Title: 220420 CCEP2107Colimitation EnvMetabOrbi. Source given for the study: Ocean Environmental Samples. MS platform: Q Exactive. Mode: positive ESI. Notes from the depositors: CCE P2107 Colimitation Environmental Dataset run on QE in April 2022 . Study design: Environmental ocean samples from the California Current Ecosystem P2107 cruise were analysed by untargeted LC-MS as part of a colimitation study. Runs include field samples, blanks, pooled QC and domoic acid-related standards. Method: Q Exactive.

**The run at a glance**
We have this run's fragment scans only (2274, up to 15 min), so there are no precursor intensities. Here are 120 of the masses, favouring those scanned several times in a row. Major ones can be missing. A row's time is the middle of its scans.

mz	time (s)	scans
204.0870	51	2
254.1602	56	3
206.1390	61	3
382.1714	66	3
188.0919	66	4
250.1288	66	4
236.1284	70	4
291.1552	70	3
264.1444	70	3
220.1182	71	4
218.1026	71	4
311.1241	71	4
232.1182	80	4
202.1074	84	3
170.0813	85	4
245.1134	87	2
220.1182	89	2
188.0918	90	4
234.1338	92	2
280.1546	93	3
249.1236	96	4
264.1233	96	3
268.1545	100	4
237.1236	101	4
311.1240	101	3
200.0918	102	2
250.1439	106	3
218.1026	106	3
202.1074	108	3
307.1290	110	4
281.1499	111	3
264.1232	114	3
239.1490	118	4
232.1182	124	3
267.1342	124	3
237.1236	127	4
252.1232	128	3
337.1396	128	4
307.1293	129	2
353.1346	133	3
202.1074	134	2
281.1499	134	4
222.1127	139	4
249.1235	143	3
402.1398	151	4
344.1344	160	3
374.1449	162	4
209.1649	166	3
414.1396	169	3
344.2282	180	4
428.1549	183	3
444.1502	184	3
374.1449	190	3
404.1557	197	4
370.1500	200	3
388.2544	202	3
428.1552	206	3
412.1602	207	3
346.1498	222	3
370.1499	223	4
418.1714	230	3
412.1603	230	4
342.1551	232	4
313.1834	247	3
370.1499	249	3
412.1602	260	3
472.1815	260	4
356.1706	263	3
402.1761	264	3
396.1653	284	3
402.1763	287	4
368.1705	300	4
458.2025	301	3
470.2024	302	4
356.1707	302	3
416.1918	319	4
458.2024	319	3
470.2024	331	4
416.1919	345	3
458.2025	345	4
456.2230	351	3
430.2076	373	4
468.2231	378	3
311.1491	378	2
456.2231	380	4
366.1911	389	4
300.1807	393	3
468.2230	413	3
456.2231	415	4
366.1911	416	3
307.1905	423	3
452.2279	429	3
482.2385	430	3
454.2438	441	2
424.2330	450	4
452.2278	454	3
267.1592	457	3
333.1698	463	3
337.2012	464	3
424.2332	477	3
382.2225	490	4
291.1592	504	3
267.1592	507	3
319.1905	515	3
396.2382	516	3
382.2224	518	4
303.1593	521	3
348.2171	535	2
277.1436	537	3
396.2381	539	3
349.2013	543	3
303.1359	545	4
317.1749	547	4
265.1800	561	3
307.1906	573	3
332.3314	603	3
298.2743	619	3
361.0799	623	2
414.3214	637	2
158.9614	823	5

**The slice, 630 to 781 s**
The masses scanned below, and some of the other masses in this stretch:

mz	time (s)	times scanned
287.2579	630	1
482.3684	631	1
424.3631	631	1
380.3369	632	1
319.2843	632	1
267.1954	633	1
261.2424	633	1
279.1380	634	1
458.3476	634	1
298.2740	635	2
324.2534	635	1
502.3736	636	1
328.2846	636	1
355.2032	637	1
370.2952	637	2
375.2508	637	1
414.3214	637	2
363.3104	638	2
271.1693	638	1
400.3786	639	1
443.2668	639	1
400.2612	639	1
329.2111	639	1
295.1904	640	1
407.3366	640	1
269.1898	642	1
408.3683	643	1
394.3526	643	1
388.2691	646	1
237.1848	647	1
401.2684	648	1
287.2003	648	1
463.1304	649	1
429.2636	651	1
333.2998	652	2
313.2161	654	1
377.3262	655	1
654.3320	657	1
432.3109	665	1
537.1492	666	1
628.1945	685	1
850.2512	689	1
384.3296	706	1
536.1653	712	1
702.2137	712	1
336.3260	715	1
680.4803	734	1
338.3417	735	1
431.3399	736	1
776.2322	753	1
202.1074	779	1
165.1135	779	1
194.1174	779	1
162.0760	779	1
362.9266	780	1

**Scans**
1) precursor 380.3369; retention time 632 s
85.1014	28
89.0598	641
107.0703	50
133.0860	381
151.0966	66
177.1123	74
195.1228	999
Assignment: [M+NH4]+ of C20H42O5; a weak lead is 3,6,9,12-Tetraoxatetracosan-1-ol, CCCCCCCCCCCCOCCOCCOCCOCCO or something close to it. Likely class: Organooxygen compounds.
Peaks: 107.0703 = C4H11O3+; 151.0966 = C6H15O4+; 195.1228 = C8H19O5+

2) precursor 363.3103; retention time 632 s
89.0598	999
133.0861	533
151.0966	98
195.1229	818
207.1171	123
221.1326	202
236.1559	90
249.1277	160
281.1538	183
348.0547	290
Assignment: Likely formula C20H42O5 ([M+H]+, ion C20H43O5+). Likely class: Organooxygen compounds.
Peaks: 151.0966 = C6H15O4+; 195.1229 = C8H19O5+
Chance of each structure for C20H42O5 [M+H]+: 3,6,9,12-Tetraoxatetracosan-1-ol, CCCCCCCCCCCCOCCOCCOCCOCCO: 31%; not listed: 69%

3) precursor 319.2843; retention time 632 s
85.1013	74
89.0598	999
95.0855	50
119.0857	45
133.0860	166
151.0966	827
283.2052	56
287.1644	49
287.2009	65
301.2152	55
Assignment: [M+H]+ of C18H38O4; a weak lead is Triethylene Glycol Monododecyl Ether, CCCCCCCCCCCCOCCOCCOCCO or something close to it. Likely class: Organooxygen compounds.
Peaks: 85.1013 = C6H13+; 95.0855 = C7H11+; 119.0857 = C9H11+; 151.0966 = C6H15O4+

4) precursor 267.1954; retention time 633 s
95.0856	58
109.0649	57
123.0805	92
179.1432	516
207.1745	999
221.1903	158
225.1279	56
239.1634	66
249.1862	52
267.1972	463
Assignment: Ion formula C16H27O3+; adduct and structure open.
Peaks: 95.0856 = C7H11+; 109.0649 = C7H9O+; 123.0805 = C8H11O+; 179.1432 = C12H19O+ (loss of C4H8O2); 207.1745 = C14H23O+ (loss of C2H4O2); 221.1903 = C15H25O+ (loss of CH2O2); 267.1972 = C16H27O3+ (precursor)

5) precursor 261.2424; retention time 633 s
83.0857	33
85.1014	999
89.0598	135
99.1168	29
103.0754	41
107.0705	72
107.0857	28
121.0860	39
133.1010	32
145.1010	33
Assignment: Likely formula C15H32O3 ([M+H]+, ion C15H33O3+).
Peaks: 85.1014 = C6H13+; 103.0754 = C5H11O2+; 107.0705 = C4H11O3+
Chance of each structure for C15H32O3 [M+H]+: CCCCCCCCCCOCCOCC(C)O (in silico): 12%; not listed: 88%

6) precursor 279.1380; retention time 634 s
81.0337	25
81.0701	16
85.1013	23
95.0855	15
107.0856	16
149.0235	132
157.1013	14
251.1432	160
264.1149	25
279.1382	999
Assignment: Best ion formula, uncertain: C19H19O2+.
Peaks: 81.0337 = C5H5O+; 81.0701 = C6H9+; 95.0855 = C7H11+; 107.0856 = C8H11+; 157.1013 = C12H13+; 251.1432 = C18H19O+ (loss of CO); 264.1149 = C18H16O2+•; 279.1382 = C19H19O2+ (precursor)

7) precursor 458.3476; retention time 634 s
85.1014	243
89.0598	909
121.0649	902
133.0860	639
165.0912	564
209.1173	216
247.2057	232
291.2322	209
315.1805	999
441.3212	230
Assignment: Likely formula C25H44O6 ([M+NH4]+, ion C25H48NO6+). Likely class: Benzene and substituted derivatives.
Peaks: 85.1014 = C6H13+; 121.0649 = C8H9O+; 165.0912 = C10H13O2+; 209.1173 = C12H17O3+; 247.2057 = C17H27O+; 315.1805 = C16H27O6+; 441.3212 = C25H45O6+ (loss of NH3)
Chance of each structure for C25H44O6 [M+NH4]+: CCCCCCC(C)(C)c1ccc(OCCOCCOCCOCCOCCO)cc1: 28%; CCCCCCCCCc1ccc(OCCOCCOCCOCCOCCO)cc1: 14%; not listed: 58%

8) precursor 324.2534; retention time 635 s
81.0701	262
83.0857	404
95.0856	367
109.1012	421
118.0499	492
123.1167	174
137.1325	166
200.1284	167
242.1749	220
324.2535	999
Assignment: Likely formula C19H33NO3 ([M+H]+, ion C19H34NO3+).
Peaks: 81.0701 = C6H9+; 83.0857 = C6H11+; 95.0856 = C7H11+; 109.1012 = C8H13+; 118.0499 = C4H8NO3+; 123.1167 = C9H15+; 137.1325 = C10H17+; 200.1284 = C10H18NO3+; 242.1749 = C13H24NO3+ (loss of C6H10); 324.2535 = C19H34NO3+ (precursor)

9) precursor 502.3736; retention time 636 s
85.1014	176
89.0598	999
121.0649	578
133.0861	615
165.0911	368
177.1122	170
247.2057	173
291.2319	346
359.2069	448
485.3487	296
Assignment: Likely formula C27H48O7 ([M+NH4]+, ion C27H52NO7+). Likely class: Benzene and substituted derivatives.
Peaks: 85.1014 = C6H13+; 121.0649 = C8H9O+; 165.0911 = C10H13O2+; 247.2057 = C17H27O+; 359.2069 = C18H31O7+; 485.3487 = C27H49O7+ (loss of NH3)
Chance of each structure for C27H48O7 [M+NH4]+: CCCCCCC(C)(C)c1ccc(OCCOCCOCCOCCOCCOCCO)cc1: 21%; CCCCCCCCCc1ccc(OCCOCCOCCOCCOCCOCCO)cc1: 14%; not listed: 65%

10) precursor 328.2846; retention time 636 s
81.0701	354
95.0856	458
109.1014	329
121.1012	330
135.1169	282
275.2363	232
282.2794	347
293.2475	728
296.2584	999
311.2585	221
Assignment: Likely formula C19H37NO3 ([M+H]+, ion C19H38NO3+).
Peaks: 81.0701 = C6H9+; 95.0856 = C7H11+; 109.1014 = C8H13+; 121.1012 = C9H13+; 135.1169 = C10H15+; 275.2363 = C19H31O+ (loss of 2 H2O + NH3); 282.2794 = C18H36NO+ (loss of CH2O2); 293.2475 = C19H33O2+ (loss of H2O + NH3); 296.2584 = C18H34NO2+ (loss of CH4O); 311.2585 = C19H35O3+ (loss of NH3)

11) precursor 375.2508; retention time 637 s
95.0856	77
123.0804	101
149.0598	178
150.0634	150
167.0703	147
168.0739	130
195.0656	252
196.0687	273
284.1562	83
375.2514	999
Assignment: Likely formula C21H36O4 ([M+Na]+, ion C21H36NaO4+).

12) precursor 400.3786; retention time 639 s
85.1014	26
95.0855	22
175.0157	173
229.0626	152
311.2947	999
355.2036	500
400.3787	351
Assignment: Best ion formula, uncertain: C24H50NO3+.
Peaks: 311.2947 = C20H39O2+ (loss of C4H11NO); 400.3787 = C24H50NO3+ (precursor)

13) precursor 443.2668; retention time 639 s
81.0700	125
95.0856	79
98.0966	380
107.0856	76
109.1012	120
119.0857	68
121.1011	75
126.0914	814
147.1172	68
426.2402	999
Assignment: Neutral losses: NH3 to 426.2402. By mass alone: 147.1172 C11H15+, 126.0914 C7H12NO+, 121.1011 C9H13+, 119.0857 C9H11+, 109.1012 C8H13+, 107.0856 C8H11+, 98.0966 C6H12N+, 95.0856 C7H11+, 81.0700 C6H9+. Formula candidates: C24H35N4O4+, score 0.47; C27H36N2NaO2+, score 0.31; C23H40ClN2O4+, score 0.08.

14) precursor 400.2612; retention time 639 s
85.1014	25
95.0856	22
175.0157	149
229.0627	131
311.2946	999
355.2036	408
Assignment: Neutral losses: C2H7N to 355.2036. Formula candidates: C21H39NO4P+, score 0.80. Under C21H39NO4P+: assigned ions: 355.2036 C19H32O4P+, 229.0627 C10H14O4P+, 175.0157 C6H8O4P+.

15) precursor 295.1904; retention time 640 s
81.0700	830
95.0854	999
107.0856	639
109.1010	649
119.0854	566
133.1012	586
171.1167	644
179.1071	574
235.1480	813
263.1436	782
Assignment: Likely formula C17H26O4 ([M+H]+, ion C17H27O4+).
Peaks: 81.0700 = C6H9+; 95.0854 = C7H11+; 107.0856 = C8H11+; 109.1010 = C8H13+; 119.0854 = C9H11+; 179.1071 = C11H15O2+

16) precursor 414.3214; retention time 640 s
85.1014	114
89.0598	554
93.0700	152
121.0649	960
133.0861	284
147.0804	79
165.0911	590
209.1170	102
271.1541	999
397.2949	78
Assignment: Likely formula C23H40O5 ([M+NH4]+, ion C23H44NO5+).
Peaks: 85.1014 = C6H13+; 93.0700 = C7H9+; 121.0649 = C8H9O+; 147.0804 = C10H11O+; 165.0911 = C10H13O2+; 209.1170 = C12H17O3+; 271.1541 = C14H23O5+; 397.2949 = C23H41O5+ (loss of NH3)

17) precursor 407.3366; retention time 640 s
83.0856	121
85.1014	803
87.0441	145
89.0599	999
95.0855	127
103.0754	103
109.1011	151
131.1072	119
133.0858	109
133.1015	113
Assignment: Likely formula C22H46O6 ([M+H]+, ion C22H47O6+). Likely class: Organooxygen compounds.
Peaks: 83.0856 = C6H11+; 85.1014 = C6H13+; 87.0441 = C4H7O2+; 95.0855 = C7H11+; 103.0754 = C5H11O2+; 109.1011 = C8H13+; 131.1072 = C7H15O2+

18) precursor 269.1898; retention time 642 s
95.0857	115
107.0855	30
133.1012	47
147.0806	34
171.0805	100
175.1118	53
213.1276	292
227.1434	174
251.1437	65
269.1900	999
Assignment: Ion formula C19H25O+; adduct and structure open.
Peaks: 95.0857 = C7H11+; 107.0855 = C8H11+; 147.0806 = C10H11O+; 171.0805 = C12H11O+ (loss of C7H14); 175.1118 = C12H15O+ (loss of C7H10); 213.1276 = C15H17O+ (loss of C4H8); 227.1434 = C16H19O+ (loss of C3H6); 269.1900 = C19H25O+ (precursor)

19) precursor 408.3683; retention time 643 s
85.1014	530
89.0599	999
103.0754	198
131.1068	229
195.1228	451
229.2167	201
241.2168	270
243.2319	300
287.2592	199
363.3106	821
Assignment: Best ion formula, uncertain: C22H50NO5+.
Peaks: 85.1014 = C6H13+; 103.0754 = C5H11O2+; 131.1068 = C7H15O2+; 195.1228 = C8H19O5+; 363.3106 = C20H43O5+ (loss of C2H7N)
Chance of each structure for C22H46O5 [M+NH4]+: 1-[2-[2-[2-(2-ethoxyethoxy)ethoxy]ethoxy]ethoxy]dodecane, CCCCCCCCCCCCOCCOCCOCCOCCOCC: 9%; 2-[2-[2-(2-tetradecoxyethoxy)ethoxy]ethoxy]ethanol, CCCCCCCCCCCCCCOCCOCCOCCOCCO: 5%; not listed: 86%

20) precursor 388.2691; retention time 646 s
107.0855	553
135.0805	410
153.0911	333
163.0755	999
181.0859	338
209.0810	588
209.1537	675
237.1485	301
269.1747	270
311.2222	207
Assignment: Likely formula C20H34O6 ([M+NH4]+, ion C20H38NO6+).
Peaks: 107.0855 = C8H11+; 135.0805 = C9H11O+; 153.0911 = C9H13O2+; 163.0755 = C10H11O2+; 181.0859 = C10H13O3+; 209.0810 = C11H13O4+; 209.1537 = C13H21O2+; 269.1747 = C15H25O4+; 311.2222 = C18H31O4+ (loss of C2H7NO2)

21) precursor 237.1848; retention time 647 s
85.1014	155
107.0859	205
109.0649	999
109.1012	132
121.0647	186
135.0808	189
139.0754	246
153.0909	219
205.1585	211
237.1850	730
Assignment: Ion formula C15H25O2+; adduct and structure open.
Peaks: 85.1014 = C6H13+; 107.0859 = C8H11+; 109.0649 = C7H9O+; 109.1012 = C8H13+; 121.0647 = C8H9O+; 135.0808 = C9H11O+; 139.0754 = C8H11O2+ (loss of C7H14); 153.0909 = C9H13O2+ (loss of C6H12); 205.1585 = C14H21O+ (loss of CH4O); 237.1850 = C15H25O2+ (precursor)

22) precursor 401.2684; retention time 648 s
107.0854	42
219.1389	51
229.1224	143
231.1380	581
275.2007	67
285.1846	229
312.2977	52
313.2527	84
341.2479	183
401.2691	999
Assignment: Ion formula C25H37O4+; adduct and structure open.
Peaks: 107.0854 = C8H11+; 219.1389 = C14H19O2+; 229.1224 = C15H17O2+; 231.1380 = C15H19O2+; 275.2007 = C18H27O2+; 285.1846 = C19H25O2+; 313.2527 = C22H33O+ (loss of C3H4O3); 341.2479 = C23H33O2+ (loss of C2H4O2); 401.2691 = C25H37O4+ (precursor)

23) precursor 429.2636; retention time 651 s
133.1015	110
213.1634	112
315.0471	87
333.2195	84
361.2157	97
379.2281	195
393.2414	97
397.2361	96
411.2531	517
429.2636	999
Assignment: Ion formula C26H37O5+; adduct and structure open.
Peaks: 213.1634 = C16H21+; 361.2157 = C25H29O2+; 379.2281 = C25H31O3+; 411.2531 = C26H35O4+ (loss of H2O); 429.2636 = C26H37O5+ (precursor)

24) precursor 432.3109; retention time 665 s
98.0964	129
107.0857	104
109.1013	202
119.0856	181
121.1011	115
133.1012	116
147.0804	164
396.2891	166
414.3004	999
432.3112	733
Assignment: Ion formula C26H42NO4+; adduct and structure open.
Peaks: 98.0964 = C6H12N+; 107.0857 = C8H11+; 109.1013 = C8H13+; 119.0856 = C9H11+; 121.1011 = C9H13+; 147.0804 = C10H11O+; 396.2891 = C26H38NO2+ (loss of 2 H2O); 414.3004 = C26H40NO3+ (loss of H2O); 432.3112 = C26H42NO4+ (precursor)

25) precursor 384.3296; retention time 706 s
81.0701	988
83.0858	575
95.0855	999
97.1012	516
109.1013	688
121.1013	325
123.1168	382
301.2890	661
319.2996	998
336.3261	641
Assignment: Likely formula C23H45NOS ([M+H]+, ion C23H46NOS+).
Peaks: 81.0701 = C6H9+; 83.0858 = C6H11+; 95.0855 = C7H11+; 97.1012 = C7H13+; 109.1013 = C8H13+; 121.1013 = C9H13+; 123.1168 = C9H15+; 301.2890 = C22H37+; 319.2996 = C22H39O+; 336.3261 = C22H42NO+ (loss of CH4S)

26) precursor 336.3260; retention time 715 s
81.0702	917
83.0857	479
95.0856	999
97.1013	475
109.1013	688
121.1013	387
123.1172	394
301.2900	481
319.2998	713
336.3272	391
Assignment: Likely formula C22H41NO ([M+H]+, ion C22H42NO+).
Peaks: 81.0702 = C6H9+; 83.0857 = C6H11+; 95.0856 = C7H11+; 97.1013 = C7H13+; 109.1013 = C8H13+; 121.1013 = C9H13+; 123.1172 = C9H15+; 301.2900 = C22H37+ (loss of H2O + NH3); 319.2998 = C22H39O+ (loss of NH3); 336.3272 = C22H42NO+ (precursor)

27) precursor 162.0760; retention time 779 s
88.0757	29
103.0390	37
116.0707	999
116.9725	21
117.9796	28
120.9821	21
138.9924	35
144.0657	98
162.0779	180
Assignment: Likely formula C6H11NO4 ([M+H]+, ion C6H12NO4+).
Peaks: 116.0707 = C5H10NO2+ (loss of CH2O2); 144.0657 = C6H10NO3+ (loss of H2O); 162.0779 = C6H12NO4+ (precursor)

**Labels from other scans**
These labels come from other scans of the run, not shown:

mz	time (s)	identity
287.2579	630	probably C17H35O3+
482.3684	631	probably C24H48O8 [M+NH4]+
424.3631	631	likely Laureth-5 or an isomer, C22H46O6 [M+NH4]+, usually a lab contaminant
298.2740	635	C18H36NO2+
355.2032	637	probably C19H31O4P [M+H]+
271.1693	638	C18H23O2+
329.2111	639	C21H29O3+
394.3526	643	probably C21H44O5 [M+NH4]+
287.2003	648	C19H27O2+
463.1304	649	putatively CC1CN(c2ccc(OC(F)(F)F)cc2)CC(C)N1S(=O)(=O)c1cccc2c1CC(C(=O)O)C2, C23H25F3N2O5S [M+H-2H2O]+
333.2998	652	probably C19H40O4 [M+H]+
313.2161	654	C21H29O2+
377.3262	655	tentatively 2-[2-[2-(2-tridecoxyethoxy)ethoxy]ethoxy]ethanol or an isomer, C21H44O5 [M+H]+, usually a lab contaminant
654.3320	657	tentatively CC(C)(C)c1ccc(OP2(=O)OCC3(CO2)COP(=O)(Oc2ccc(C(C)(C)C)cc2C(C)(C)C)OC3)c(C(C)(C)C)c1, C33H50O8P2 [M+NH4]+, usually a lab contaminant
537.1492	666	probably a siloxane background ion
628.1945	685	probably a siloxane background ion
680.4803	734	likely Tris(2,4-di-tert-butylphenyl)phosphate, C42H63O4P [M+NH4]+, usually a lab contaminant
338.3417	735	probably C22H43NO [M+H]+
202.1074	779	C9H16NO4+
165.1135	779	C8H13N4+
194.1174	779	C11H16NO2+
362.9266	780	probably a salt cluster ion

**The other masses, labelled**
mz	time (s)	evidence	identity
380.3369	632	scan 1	tentatively 3,6,9,12-Tetraoxatetracosan-1-ol or an isomer, C20H42O5 [M+NH4]+, usually a lab contaminant
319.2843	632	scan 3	tentatively Triethylene Glycol Monododecyl Ether or an isomer, C18H38O4 [M+H]+, usually a lab contaminant
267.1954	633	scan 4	C16H27O3+
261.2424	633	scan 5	probably C15H32O3 [M+H]+
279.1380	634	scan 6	tentatively C19H19O2+
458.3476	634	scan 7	probably C25H44O6 [M+NH4]+
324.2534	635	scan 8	probably C19H33NO3 [M+H]+
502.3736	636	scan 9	probably C27H48O7 [M+NH4]+
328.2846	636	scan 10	probably C19H37NO3 [M+H]+
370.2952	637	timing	probably [M+NH4]+ of the molecule that gives 375.2508 (C21H36O4)
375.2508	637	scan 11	probably C21H36O4 [M+Na]+
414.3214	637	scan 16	probably C23H40O5 [M+NH4]+
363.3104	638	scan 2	probably C20H42O5 [M+H]+
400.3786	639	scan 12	tentatively C24H50NO3+
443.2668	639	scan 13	not assigned
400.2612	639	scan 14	not assigned
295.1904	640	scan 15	probably C17H26O4 [M+H]+
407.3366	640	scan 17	probably C22H46O6 [M+H]+
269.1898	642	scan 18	C19H25O+
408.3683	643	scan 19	tentatively C22H50NO5+
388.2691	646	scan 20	probably C20H34O6 [M+NH4]+
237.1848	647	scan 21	C15H25O2+
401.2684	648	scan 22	C25H37O4+
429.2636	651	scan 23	C26H37O5+
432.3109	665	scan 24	C26H42NO4+
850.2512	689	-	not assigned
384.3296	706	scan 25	probably C23H45NOS [M+H]+
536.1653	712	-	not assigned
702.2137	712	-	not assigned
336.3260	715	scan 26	probably C22H41NO [M+H]+
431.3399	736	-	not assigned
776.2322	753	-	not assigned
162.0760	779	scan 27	probably C6H11NO4 [M+H]+

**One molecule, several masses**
- At 637 s, 2 masses probably come from one molecule, C21H36O4: 375.2508 [M+Na]+ and 370.2952 [M+NH4]+.